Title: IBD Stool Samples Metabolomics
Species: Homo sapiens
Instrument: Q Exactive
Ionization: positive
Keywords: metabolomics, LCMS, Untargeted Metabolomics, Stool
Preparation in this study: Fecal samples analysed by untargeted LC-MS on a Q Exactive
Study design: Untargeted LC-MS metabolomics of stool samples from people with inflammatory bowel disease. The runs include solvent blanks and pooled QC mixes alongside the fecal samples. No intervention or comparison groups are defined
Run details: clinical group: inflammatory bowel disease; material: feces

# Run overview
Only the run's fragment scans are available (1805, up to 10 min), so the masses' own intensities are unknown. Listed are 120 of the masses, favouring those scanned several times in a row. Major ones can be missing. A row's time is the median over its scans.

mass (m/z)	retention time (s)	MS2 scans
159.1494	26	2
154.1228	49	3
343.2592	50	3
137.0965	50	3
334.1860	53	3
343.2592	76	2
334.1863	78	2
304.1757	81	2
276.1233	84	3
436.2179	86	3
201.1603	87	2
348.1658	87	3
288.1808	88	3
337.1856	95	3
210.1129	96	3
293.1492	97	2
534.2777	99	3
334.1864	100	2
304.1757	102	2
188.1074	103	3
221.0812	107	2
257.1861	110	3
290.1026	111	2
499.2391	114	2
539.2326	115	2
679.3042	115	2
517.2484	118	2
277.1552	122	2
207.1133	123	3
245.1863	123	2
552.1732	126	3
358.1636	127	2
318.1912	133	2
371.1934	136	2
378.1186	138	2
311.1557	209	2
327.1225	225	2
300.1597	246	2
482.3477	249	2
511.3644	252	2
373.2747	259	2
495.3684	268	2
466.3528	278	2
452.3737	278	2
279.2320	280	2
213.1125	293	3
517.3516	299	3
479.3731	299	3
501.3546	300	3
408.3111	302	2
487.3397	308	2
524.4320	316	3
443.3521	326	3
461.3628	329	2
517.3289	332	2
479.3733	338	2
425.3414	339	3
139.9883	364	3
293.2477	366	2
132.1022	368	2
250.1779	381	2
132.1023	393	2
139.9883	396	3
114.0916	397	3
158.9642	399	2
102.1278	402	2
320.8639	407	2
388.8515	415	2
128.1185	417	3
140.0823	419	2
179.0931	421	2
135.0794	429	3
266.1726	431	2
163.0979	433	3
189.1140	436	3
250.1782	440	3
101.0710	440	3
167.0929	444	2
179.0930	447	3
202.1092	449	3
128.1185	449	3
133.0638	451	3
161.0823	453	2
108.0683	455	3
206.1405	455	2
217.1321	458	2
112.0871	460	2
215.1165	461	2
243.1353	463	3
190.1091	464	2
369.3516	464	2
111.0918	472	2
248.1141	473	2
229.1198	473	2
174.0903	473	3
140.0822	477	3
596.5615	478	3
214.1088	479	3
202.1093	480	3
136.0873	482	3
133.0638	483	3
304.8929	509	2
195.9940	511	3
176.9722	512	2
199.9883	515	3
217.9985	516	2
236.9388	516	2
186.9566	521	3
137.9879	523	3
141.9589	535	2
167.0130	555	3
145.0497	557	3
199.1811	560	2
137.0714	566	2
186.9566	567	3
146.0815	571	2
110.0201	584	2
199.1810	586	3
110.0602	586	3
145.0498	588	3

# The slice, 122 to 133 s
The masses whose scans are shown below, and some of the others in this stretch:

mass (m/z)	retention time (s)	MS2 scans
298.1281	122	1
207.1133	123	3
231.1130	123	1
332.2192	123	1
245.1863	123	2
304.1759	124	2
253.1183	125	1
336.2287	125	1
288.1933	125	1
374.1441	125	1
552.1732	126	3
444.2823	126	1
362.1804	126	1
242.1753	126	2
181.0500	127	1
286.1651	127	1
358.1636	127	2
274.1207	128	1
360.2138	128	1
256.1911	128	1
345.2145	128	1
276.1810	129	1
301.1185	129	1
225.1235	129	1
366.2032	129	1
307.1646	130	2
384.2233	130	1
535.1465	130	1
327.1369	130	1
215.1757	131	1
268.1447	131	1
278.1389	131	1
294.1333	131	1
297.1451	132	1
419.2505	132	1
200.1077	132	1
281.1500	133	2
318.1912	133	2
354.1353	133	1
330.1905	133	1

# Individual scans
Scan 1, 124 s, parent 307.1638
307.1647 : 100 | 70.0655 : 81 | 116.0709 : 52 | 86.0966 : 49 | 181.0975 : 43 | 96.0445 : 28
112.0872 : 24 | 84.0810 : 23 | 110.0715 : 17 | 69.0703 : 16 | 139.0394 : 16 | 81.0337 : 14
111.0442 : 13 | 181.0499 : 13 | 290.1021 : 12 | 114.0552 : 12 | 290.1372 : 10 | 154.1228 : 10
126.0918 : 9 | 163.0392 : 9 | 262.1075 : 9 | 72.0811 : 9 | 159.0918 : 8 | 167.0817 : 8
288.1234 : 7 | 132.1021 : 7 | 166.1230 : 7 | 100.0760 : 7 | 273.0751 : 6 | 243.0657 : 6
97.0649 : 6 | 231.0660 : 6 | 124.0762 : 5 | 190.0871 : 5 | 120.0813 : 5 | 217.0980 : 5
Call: Losses from the precursor: NH3 to 290.1372. By mass alone: 167.0817 C8H11N2O2+, 166.1230 C10H16NO+, 159.0918 C10H11N2+, 154.1228 C9H16NO+, 139.0394 C7H7O3+, 132.1021 C6H14NO2+, 126.0918 C7H12NO+, 124.0762 C7H10NO+, 120.0813 C8H10N+, 116.0709 C5H10NO2+, 114.0552 C5H8NO2+, 112.0872 C5H10N3+, 111.0442 C6H7O2+, 110.0715 C5H8N3+, 100.0760 C5H10NO+, 97.0649 C6H9O+, 96.0445 C5H6NO+, 86.0966 C5H12N+, 84.0810 C5H10N+, 81.0337 C5H5O+, 72.0811 C4H10N+, 70.0655 C4H8N+, 69.0703 C5H9+. Often a marker: 110.0715 (histidine immonium), 86.0966 (leucine or isoleucine immonium), 84.0810 (lysine or pipecolate immonium); isomers are possible.

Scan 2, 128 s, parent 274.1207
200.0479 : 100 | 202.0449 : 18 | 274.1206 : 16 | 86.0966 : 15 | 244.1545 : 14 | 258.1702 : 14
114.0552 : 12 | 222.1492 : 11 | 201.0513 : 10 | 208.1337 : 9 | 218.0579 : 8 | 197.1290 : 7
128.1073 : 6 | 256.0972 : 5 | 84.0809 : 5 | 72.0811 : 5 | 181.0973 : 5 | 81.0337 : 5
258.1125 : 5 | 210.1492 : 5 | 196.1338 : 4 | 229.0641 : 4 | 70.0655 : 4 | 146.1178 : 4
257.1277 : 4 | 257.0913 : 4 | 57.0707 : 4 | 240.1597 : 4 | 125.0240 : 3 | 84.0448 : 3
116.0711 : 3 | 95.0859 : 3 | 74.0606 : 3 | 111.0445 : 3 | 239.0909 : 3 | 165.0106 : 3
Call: Formula candidates: C12H21NO4P+, score 0.54; C13H21ClNO3+, score 0.09. If C12H21NO4P+: fragment formulas: 218.0579 C8H13NO4P+, 200.0479 C8H11NO3P+, 128.1073 C7H14NO+, 86.0966 C5H12N+, 84.0809 C5H10N+, 81.0337 C5H5O+, 72.0811 C4H10N+, 70.0655 C4H8N+.

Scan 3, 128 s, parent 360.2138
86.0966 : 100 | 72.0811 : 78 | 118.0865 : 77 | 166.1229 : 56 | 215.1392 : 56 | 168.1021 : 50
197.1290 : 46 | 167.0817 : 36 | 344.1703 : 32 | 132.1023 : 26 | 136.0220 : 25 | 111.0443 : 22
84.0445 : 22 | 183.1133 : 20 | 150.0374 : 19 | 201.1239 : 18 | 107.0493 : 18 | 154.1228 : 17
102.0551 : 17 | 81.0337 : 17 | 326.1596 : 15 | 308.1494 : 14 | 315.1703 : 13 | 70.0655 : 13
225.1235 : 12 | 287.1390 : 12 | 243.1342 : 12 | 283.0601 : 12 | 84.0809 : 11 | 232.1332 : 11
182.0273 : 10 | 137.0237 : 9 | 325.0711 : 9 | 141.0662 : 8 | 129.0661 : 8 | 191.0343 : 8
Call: C16H30N3O6+; most likely C16H29N3O6 as [M+H]+. No structure assigned. This scan alone may not settle the call. Confidence 0.77.
Ranked candidates for C16H29N3O6 [M+H]+: Glu-Ile-Val, CCC(C)C(NC(=O)C(N)CCC(=O)O)C(=O)NC(C(=O)O)C(C)C (25%); Glu-Leu-Val, CC(C)CC(NC(=O)C(N)CCC(=O)O)C(=O)NC(C(=O)O)C(C)C (6%); other (69%)
Annotated peaks: m/z 243.1342 C11H19N2O4+; m/z 232.1332 C14H18NO2+; m/z 225.1235 C11H17N2O3+; m/z 215.1392 C10H19N2O3+; m/z 201.1239 C9H17N2O3+; m/z 197.1290 C10H17N2O2+; m/z 191.0343 C10H7O4+; m/z 183.1133 C9H15N2O2+; m/z 168.1021 C9H14NO2+; m/z 167.0817 C8H11N2O2+; m/z 166.1229 C10H16NO+; m/z 154.1228 C9H16NO+; m/z 141.0662 C6H9N2O2+; m/z 132.1023 C6H14NO2+; m/z 129.0661 C5H9N2O2+; m/z 118.0865 C5H12NO2+; m/z 111.0443 C6H7O2+; m/z 107.0493 C7H7O+; m/z 102.0551 C4H8NO2+; m/z 86.0966 C5H12N+; m/z 84.0809 C5H10N+; m/z 84.0445 C4H6NO+; m/z 81.0337 C5H5O+; m/z 72.0811 C4H10N+; m/z 70.0655 C4H8N+

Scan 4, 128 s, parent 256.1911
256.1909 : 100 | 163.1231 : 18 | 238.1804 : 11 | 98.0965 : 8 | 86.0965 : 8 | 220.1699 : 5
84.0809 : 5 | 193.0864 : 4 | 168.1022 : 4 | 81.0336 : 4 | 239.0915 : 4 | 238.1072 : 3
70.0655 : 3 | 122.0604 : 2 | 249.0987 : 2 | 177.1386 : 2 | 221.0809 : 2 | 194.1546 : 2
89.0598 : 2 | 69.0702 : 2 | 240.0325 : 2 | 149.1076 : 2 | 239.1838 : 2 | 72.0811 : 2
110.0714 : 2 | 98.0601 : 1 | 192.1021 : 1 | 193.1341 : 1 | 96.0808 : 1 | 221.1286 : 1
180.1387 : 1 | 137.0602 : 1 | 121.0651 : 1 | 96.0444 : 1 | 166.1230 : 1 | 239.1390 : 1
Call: Ion formula probably C14H26NO3+. Confidence 0.80.
Annotated peaks: m/z 256.1909 C14H26NO3+ precursor; m/z 238.1804 C14H24NO2+; m/z 220.1699 C14H22NO+; m/z 194.1546 C12H20NO+; m/z 180.1387 C11H18NO+; m/z 168.1022 C9H14NO2+; m/z 166.1230 C10H16NO+; m/z 137.0602 C8H9O2+; m/z 122.0604 C7H8NO+; m/z 121.0651 C8H9O+; m/z 98.0965 C6H12N+; m/z 98.0601 C5H8NO+; m/z 96.0808 C6H10N+; m/z 96.0444 C5H6NO+; m/z 86.0965 C5H12N+; m/z 84.0809 C5H10N+; m/z 81.0336 C5H5O+; m/z 72.0811 C4H10N+; m/z 70.0655 C4H8N+; m/z 69.0702 C5H9+

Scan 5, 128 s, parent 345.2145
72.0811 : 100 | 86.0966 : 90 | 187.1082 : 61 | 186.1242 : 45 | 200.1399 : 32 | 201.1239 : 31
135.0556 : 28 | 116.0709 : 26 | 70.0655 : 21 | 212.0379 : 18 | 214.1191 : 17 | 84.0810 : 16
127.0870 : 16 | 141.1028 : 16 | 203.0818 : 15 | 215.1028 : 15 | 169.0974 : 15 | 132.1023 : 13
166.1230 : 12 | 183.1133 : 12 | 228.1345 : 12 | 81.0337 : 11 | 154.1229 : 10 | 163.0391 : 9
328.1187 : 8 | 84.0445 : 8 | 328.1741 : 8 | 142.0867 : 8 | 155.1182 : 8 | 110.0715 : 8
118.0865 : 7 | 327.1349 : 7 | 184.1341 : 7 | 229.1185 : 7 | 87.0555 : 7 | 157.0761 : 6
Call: C15H29N4O5+; most likely C15H28N4O5 as [M+H]+. No structure assigned. Confidence 0.93.
Annotated peaks: m/z 229.1185 C10H17N2O4+; m/z 228.1345 C10H18N3O3+; m/z 215.1028 C9H15N2O4+; m/z 214.1191 C9H16N3O3+; m/z 201.1239 C9H17N2O3+; m/z 200.1399 C9H18N3O2+; m/z 187.1082 C8H15N2O3+; m/z 186.1242 C8H16N3O2+; m/z 184.1341 C10H18NO2+; m/z 183.1133 C9H15N2O2+; m/z 169.0974 C8H13N2O2+; m/z 166.1230 C10H16NO+; m/z 163.0391 C9H7O3+; m/z 157.0761 C10H9N2+; m/z 155.1182 C8H15N2O+; m/z 154.1229 C9H16NO+; m/z 142.0867 C7H12NO2+; m/z 141.1028 C7H13N2O+; m/z 135.0556 C7H7N2O+; m/z 132.1023 C6H14NO2+; m/z 127.0870 C6H11N2O+; m/z 118.0865 C5H12NO2+; m/z 116.0709 C5H10NO2+; m/z 110.0715 C5H8N3+; m/z 87.0555 C3H7N2O+; m/z 86.0966 C5H12N+; m/z 84.0810 C5H10N+; m/z 84.0445 C4H6NO+; m/z 81.0337 C5H5O+; m/z 72.0811 C4H10N+; m/z 70.0655 C4H8N+

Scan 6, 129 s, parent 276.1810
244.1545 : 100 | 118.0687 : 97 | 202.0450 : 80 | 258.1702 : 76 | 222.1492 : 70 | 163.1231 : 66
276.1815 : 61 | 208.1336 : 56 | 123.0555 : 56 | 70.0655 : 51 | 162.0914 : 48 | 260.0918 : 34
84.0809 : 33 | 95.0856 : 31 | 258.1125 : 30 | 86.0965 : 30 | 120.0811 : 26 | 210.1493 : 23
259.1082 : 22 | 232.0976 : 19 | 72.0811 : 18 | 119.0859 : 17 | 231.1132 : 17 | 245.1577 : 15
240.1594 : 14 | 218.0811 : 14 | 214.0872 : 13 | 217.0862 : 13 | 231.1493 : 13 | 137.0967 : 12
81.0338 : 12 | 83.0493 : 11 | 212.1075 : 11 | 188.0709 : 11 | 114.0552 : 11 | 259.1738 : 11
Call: Ion formula probably C13H26NO5+. Confidence 0.55.
Annotated peaks: m/z 276.1815 C13H26NO5+ precursor; m/z 258.1702 C13H24NO4+; m/z 244.1545 C12H22NO4+; m/z 240.1594 C13H22NO3+; m/z 222.1492 C13H20NO2+; m/z 210.1493 C12H20NO2+; m/z 208.1336 C12H18NO2+; m/z 162.0914 C10H12NO+; m/z 137.0967 C9H13O+; m/z 120.0811 C8H10N+; m/z 119.0859 C9H11+; m/z 114.0552 C5H8NO2+; m/z 95.0856 C7H11+; m/z 86.0965 C5H12N+; m/z 84.0809 C5H10N+; m/z 83.0493 C5H7O+; m/z 81.0338 C5H5O+; m/z 72.0811 C4H10N+; m/z 70.0655 C4H8N+

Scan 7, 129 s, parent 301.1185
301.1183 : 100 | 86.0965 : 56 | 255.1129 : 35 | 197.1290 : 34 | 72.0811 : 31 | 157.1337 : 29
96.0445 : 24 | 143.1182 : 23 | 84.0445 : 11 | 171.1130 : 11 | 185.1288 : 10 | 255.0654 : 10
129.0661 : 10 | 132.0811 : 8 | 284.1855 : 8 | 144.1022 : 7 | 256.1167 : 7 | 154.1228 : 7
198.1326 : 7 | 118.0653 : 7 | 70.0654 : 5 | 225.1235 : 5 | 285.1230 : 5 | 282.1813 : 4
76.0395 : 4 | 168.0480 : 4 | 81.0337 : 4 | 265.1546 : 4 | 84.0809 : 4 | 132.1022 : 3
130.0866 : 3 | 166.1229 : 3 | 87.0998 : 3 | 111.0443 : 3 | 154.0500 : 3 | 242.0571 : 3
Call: Ion formula probably C16H17N2O4+.

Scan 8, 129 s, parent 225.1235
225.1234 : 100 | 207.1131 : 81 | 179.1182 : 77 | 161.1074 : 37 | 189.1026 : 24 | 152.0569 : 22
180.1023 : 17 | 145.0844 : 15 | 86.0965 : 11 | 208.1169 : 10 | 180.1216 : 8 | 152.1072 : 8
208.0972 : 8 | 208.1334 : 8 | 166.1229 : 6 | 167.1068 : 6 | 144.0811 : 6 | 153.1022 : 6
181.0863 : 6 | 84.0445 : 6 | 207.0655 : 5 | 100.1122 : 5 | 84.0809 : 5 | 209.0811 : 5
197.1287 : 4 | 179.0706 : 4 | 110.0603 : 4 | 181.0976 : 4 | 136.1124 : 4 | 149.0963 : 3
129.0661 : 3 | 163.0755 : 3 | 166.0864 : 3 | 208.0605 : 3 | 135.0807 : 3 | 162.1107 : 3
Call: Ion formula C11H17N2O3+; adduct and structure open. Confidence 1.00.
Annotated peaks: m/z 225.1234 C11H17N2O3+ precursor; m/z 208.0972 C11H14NO3+; m/z 207.1131 C11H15N2O2+; m/z 197.1287 C10H17N2O2+; m/z 189.1026 C11H13N2O+; m/z 181.0976 C9H13N2O2+; m/z 181.0863 C10H13O3+; m/z 180.1023 C10H14NO2+; m/z 179.1182 C10H15N2O+; m/z 179.0706 C10H11O3+; m/z 167.1068 C10H15O2+; m/z 166.1229 C10H16NO+; m/z 161.1074 C10H13N2+; m/z 153.1022 C8H13N2O+; m/z 152.1072 C9H14NO+; m/z 149.0963 C10H13O+; m/z 144.0811 C10H10N+; m/z 136.1124 C9H14N+; m/z 110.0603 C6H8NO+; m/z 100.1122 C6H14N+; m/z 86.0965 C5H12N+; m/z 84.0809 C5H10N+; m/z 84.0445 C4H6NO+

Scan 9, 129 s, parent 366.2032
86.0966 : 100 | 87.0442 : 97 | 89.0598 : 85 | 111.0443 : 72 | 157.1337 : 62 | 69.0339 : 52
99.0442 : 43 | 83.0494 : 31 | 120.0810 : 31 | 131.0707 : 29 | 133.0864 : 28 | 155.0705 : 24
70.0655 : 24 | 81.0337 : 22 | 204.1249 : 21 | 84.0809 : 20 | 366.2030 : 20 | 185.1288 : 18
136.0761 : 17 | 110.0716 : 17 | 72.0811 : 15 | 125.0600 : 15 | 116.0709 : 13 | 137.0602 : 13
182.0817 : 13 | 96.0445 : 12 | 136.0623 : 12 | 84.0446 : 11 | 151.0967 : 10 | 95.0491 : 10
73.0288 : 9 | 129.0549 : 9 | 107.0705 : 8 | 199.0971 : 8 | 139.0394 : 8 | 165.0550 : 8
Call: Tentatively Ala-Leu-Tyr, CC(C)CC(NC(=O)C(C)N)C(=O)NC(Cc1ccc(O)cc1)C(=O)O or a related isomer (C18H27N3O5, [M+H]+). Confidence 0.50.
Annotated peaks: m/z 366.2030 C18H28N3O5+ precursor; m/z 199.0971 C10H15O4+; m/z 185.1288 C9H17N2O2+; m/z 182.0817 C9H12NO3+; m/z 165.0550 C9H9O3+; m/z 157.1337 C8H17N2O+; m/z 155.0705 C8H11O3+; m/z 151.0967 C6H15O4+; m/z 139.0394 C7H7O3+; m/z 137.0602 C8H9O2+; m/z 136.0761 C8H10NO+; m/z 131.0707 C6H11O3+; m/z 129.0549 C6H9O3+; m/z 125.0600 C7H9O2+; m/z 120.0810 C8H10N+; m/z 116.0709 C5H10NO2+; m/z 111.0443 C6H7O2+; m/z 110.0716 C5H8N3+; m/z 107.0705 C4H11O3+; m/z 99.0442 C5H7O2+; m/z 96.0445 C5H6NO+; m/z 95.0491 C6H7O+; m/z 87.0442 C4H7O2+; m/z 86.0966 C5H12N+; m/z 84.0809 C5H10N+; m/z 84.0446 C4H6NO+; m/z 83.0494 C5H7O+; m/z 81.0337 C5H5O+; m/z 73.0288 C3H5O2+; m/z 72.0811 C4H10N+; m/z 70.0655 C4H8N+; m/z 69.0339 C4H5O+

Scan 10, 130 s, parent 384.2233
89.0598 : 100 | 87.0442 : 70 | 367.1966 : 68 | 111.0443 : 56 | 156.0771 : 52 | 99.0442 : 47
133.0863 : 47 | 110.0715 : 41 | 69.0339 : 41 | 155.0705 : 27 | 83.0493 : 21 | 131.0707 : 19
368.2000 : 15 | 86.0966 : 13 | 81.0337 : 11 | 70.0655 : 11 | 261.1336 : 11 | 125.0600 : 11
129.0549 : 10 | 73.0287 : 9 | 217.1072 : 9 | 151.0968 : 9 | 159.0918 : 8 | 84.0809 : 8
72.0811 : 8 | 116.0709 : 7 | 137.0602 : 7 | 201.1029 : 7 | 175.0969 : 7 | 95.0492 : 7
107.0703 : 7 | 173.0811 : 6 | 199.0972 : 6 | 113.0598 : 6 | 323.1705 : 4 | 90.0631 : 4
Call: C16H34NO9+; most likely C16H30O9 as [M+NH4]+. No structure assigned. Confidence 0.80.
Ranked candidates for C16H30O9 [M+NH4]+: OCCOCCOCCOC=COC=COCCOCCOCCO (26%); other (74%)
Annotated peaks: m/z 367.1966 C16H31O9+; m/z 323.1705 C14H27O8+; m/z 199.0972 C10H15O4+; m/z 175.0969 C8H15O4+; m/z 173.0811 C8H13O4+; m/z 155.0705 C8H11O3+; m/z 151.0968 C6H15O4+; m/z 137.0602 C8H9O2+; m/z 133.0863 C6H13O3+; m/z 131.0707 C6H11O3+; m/z 129.0549 C6H9O3+; m/z 125.0600 C7H9O2+; m/z 113.0598 C6H9O2+; m/z 111.0443 C6H7O2+; m/z 107.0703 C4H11O3+; m/z 99.0442 C5H7O2+; m/z 95.0492 C6H7O+; m/z 89.0598 C4H9O2+; m/z 87.0442 C4H7O2+; m/z 83.0493 C5H7O+; m/z 81.0337 C5H5O+; m/z 73.0287 C3H5O2+; m/z 69.0339 C4H5O+

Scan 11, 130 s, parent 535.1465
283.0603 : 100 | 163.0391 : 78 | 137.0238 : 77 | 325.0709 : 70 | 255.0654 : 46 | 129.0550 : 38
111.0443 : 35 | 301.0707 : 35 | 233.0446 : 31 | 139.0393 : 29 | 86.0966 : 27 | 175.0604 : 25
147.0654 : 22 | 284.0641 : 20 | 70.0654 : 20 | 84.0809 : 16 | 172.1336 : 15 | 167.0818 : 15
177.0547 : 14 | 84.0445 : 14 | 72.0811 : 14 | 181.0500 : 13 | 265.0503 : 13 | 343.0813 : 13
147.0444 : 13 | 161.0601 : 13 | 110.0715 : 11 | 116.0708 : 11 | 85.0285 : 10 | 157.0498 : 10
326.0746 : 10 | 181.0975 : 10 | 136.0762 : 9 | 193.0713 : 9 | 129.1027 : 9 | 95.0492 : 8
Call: By mass alone: 172.1336 C9H18NO2+, 167.0818 C8H11N2O2+, 157.0498 C7H9O4+, 147.0654 C6H11O4+, 139.0393 C7H7O3+, 136.0762 C8H10NO+, 129.1027 C6H13N2O+, 129.0550 C6H9O3+, 116.0708 C5H10NO2+, 111.0443 C6H7O2+, 110.0715 C5H8N3+, 95.0492 C6H7O+, 86.0966 C5H12N+, 85.0285 C4H5O2+, 84.0809 C5H10N+, 84.0445 C4H6NO+, 72.0811 C4H10N+, 70.0654 C4H8N+. Often a marker: 86.0966 (leucine or isoleucine immonium), 84.0809 (lysine or pipecolate immonium), 70.0654 (proline immonium); isomers are possible. Formula candidates: C26H23N4O9+, score 0.20.

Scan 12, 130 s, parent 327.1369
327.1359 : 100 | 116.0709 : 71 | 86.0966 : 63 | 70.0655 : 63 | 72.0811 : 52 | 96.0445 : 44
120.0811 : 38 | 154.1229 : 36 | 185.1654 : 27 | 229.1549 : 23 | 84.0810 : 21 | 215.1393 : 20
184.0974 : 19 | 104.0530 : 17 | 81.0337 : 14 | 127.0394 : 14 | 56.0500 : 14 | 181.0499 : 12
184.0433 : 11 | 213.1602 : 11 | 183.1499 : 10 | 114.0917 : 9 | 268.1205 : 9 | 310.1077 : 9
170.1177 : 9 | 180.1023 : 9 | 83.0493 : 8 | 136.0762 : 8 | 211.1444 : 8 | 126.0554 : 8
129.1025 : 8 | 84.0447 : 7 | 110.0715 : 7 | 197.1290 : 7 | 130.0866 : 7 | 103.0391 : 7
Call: Formula candidates: C15H23N2O4S+, score 0.73. If right, neutral C15H22N2O4S, [M+H]+. If C15H23N2O4S+: fragment formulas: 229.1549 C11H21N2O3+, 215.1393 C10H19N2O3+, 213.1602 C11H21N2O2+, 211.1444 C11H19N2O2+, 197.1290 C10H17N2O2+, 184.0974 C9H14NO3+, 184.0433 C8H10NO2S+, 183.1499 C10H19N2O+, 181.0499 C9H9O4+, 180.1023 C10H14NO2+, 170.1177 C9H16NO2+, 154.1229 C9H16NO+, 136.0762 C8H10NO+, 130.0866 C6H12NO2+, 129.1025 C6H13N2O+, 127.0394 C6H7O3+, 126.0554 C6H8NO2+, 120.0811 C8H10N+, 116.0709 C5H10NO2+, 114.0917 C6H12NO+, 104.0530 C4H10NS+, 103.0391 C4H7O3+, 96.0445 C5H6NO+, 86.0966 C5H12N+, 84.0810 C5H10N+, 84.0447 C4H6NO+, 83.0493 C5H7O+, 81.0337 C5H5O+, 72.0811 C4H10N+, 70.0655 C4H8N+, 56.0500 C3H6N+.

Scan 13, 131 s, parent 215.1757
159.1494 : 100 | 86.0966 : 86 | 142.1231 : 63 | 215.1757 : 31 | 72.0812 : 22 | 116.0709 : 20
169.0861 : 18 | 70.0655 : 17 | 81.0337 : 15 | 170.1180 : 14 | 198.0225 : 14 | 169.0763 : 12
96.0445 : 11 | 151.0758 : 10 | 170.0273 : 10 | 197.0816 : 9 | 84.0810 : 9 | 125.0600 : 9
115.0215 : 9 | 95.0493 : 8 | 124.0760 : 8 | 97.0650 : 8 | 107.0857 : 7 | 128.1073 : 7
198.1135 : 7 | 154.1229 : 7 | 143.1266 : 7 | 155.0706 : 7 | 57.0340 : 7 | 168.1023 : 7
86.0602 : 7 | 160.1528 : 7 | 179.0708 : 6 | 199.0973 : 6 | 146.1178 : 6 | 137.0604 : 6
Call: [M+H]+ of C11H22N2O2; best candidate, uncertain: N-[5-(propanoylamino)pentyl]propanamide, CCC(=O)NCCCCCNC(=O)CC. Confidence 0.62. Class: Carboxylic acids and derivatives.
Ranked candidates for C11H22N2O2 [M+H]+: N-[5-(propanoylamino)pentyl]propanamide, CCC(=O)NCCCCCNC(=O)CC (62%); other (38%)
Annotated peaks: m/z 215.1757 C11H23N2O2+ precursor; m/z 170.1180 C9H16NO2+; m/z 159.1494 C8H19N2O+; m/z 154.1229 C9H16NO+; m/z 146.1178 C7H16NO2+; m/z 142.1231 C8H16NO+; m/z 128.1073 C7H14NO+; m/z 116.0709 C5H10NO2+; m/z 107.0857 C8H11+; m/z 97.0650 C6H9O+; m/z 96.0445 C5H6NO+; m/z 95.0493 C6H7O+; m/z 86.0966 C5H12N+; m/z 86.0602 C4H8NO+; m/z 84.0810 C5H10N+; m/z 81.0337 C5H5O+; m/z 72.0812 C4H10N+; m/z 70.0655 C4H8N+; m/z 57.0340 C3H5O+

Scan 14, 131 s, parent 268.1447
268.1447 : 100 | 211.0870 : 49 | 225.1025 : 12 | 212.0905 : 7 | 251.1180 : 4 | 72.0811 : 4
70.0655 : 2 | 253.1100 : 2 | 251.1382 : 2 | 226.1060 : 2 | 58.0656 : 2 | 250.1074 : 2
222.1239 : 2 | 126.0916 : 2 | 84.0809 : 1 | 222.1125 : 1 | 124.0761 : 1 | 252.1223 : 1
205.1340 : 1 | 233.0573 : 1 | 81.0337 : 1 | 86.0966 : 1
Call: C16H18N3O+; most likely C16H17N3O as [M+H]+. No structure assigned. Confidence 0.93.
Ranked candidates for C16H17N3O [M+H]+: Oc1cnc2c(c1)Cc1ccccc1C1CNCCN21 (in silico) (17%); other (83%)
Annotated peaks: m/z 268.1447 C16H18N3O+ precursor; m/z 251.1180 C16H15N2O+; m/z 225.1025 C14H13N2O+; m/z 211.0870 C13H11N2O+; m/z 72.0811 C4H10N+; m/z 70.0655 C4H8N+

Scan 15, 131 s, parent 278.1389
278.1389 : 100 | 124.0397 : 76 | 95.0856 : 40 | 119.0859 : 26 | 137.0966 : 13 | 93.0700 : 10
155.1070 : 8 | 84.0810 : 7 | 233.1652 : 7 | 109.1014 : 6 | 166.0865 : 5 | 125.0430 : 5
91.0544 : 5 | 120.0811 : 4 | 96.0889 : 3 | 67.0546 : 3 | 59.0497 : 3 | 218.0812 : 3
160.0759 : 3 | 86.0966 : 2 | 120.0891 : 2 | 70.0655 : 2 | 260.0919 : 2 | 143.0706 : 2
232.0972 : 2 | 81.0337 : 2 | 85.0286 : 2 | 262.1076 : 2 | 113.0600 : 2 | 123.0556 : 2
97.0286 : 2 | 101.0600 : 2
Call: Ion formula C15H20NO4+; adduct and structure open. Confidence 0.95.
Annotated peaks: m/z 278.1389 C15H20NO4+ precursor; m/z 166.0865 C9H12NO2+; m/z 155.1070 C9H15O2+; m/z 137.0966 C9H13O+; m/z 124.0397 C6H6NO2+; m/z 120.0811 C8H10N+; m/z 119.0859 C9H11+; m/z 109.1014 C8H13+; m/z 95.0856 C7H11+; m/z 93.0700 C7H9+; m/z 91.0544 C7H7+; m/z 84.0810 C5H10N+; m/z 67.0546 C5H7+

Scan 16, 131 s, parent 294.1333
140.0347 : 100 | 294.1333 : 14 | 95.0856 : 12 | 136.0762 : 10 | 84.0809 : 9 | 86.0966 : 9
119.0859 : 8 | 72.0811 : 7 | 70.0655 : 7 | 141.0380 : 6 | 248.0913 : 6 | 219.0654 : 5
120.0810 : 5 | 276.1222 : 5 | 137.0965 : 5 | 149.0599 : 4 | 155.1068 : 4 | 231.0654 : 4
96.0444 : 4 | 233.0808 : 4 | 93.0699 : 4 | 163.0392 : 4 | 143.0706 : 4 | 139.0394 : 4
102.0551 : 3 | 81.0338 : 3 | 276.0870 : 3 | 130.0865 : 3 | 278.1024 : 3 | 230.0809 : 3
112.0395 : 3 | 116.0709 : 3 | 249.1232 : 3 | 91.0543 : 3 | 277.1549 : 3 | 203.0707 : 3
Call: Ion formula probably C15H20NO5+. This ion alone may not settle the call. Confidence 0.69.
Annotated peaks: m/z 294.1333 C15H20NO5+ precursor; m/z 248.0913 C13H14NO4+; m/z 219.0654 C12H11O4+; m/z 155.1068 C9H15O2+; m/z 149.0599 C9H9O2+; m/z 140.0347 C6H6NO3+; m/z 137.0965 C9H13O+; m/z 136.0762 C8H10NO+; m/z 120.0810 C8H10N+; m/z 119.0859 C9H11+; m/z 95.0856 C7H11+; m/z 86.0966 C5H12N+; m/z 84.0809 C5H10N+; m/z 72.0811 C4H10N+; m/z 70.0655 C4H8N+

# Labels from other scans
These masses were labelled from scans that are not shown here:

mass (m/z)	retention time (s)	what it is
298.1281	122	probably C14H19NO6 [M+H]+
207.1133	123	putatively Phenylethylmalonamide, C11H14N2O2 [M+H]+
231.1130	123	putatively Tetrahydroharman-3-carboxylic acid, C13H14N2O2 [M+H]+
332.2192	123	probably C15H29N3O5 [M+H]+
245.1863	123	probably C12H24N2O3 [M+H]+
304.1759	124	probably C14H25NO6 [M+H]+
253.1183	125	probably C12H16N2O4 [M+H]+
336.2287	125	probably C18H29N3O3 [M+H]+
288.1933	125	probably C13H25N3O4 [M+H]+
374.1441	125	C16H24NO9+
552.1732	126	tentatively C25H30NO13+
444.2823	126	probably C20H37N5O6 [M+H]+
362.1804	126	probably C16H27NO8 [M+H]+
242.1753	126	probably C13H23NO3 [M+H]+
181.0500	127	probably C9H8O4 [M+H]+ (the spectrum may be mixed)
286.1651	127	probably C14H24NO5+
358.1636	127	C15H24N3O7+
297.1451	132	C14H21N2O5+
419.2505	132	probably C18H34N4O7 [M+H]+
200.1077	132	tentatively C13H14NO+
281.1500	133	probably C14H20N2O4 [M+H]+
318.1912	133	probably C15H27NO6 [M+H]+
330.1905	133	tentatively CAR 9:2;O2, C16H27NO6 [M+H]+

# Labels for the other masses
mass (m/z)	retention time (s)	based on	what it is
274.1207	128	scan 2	unknown
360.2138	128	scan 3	probably C16H29N3O6 [M+H]+
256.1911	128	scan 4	tentatively C14H26NO3+
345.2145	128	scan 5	probably C15H28N4O5 [M+H]+
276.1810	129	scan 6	tentatively C13H26NO5+
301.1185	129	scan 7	tentatively C16H17N2O4+
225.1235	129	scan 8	C11H17N2O3+
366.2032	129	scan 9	tentatively Ala-Leu-Tyr or an isomer, C18H27N3O5 [M+H]+
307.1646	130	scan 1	unknown
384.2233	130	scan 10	probably C16H30O9 [M+NH4]+, in a PEG-type series, so probably a contaminant
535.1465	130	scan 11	unknown
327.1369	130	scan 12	unknown
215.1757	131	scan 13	tentatively N-[5-(propanoylamino)pentyl]propanamide, C11H22N2O2 [M+H]+, usually a lab contaminant
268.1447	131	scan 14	probably C16H17N3O [M+H]+
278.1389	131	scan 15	C15H20NO4+
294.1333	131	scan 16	tentatively C15H20NO5+
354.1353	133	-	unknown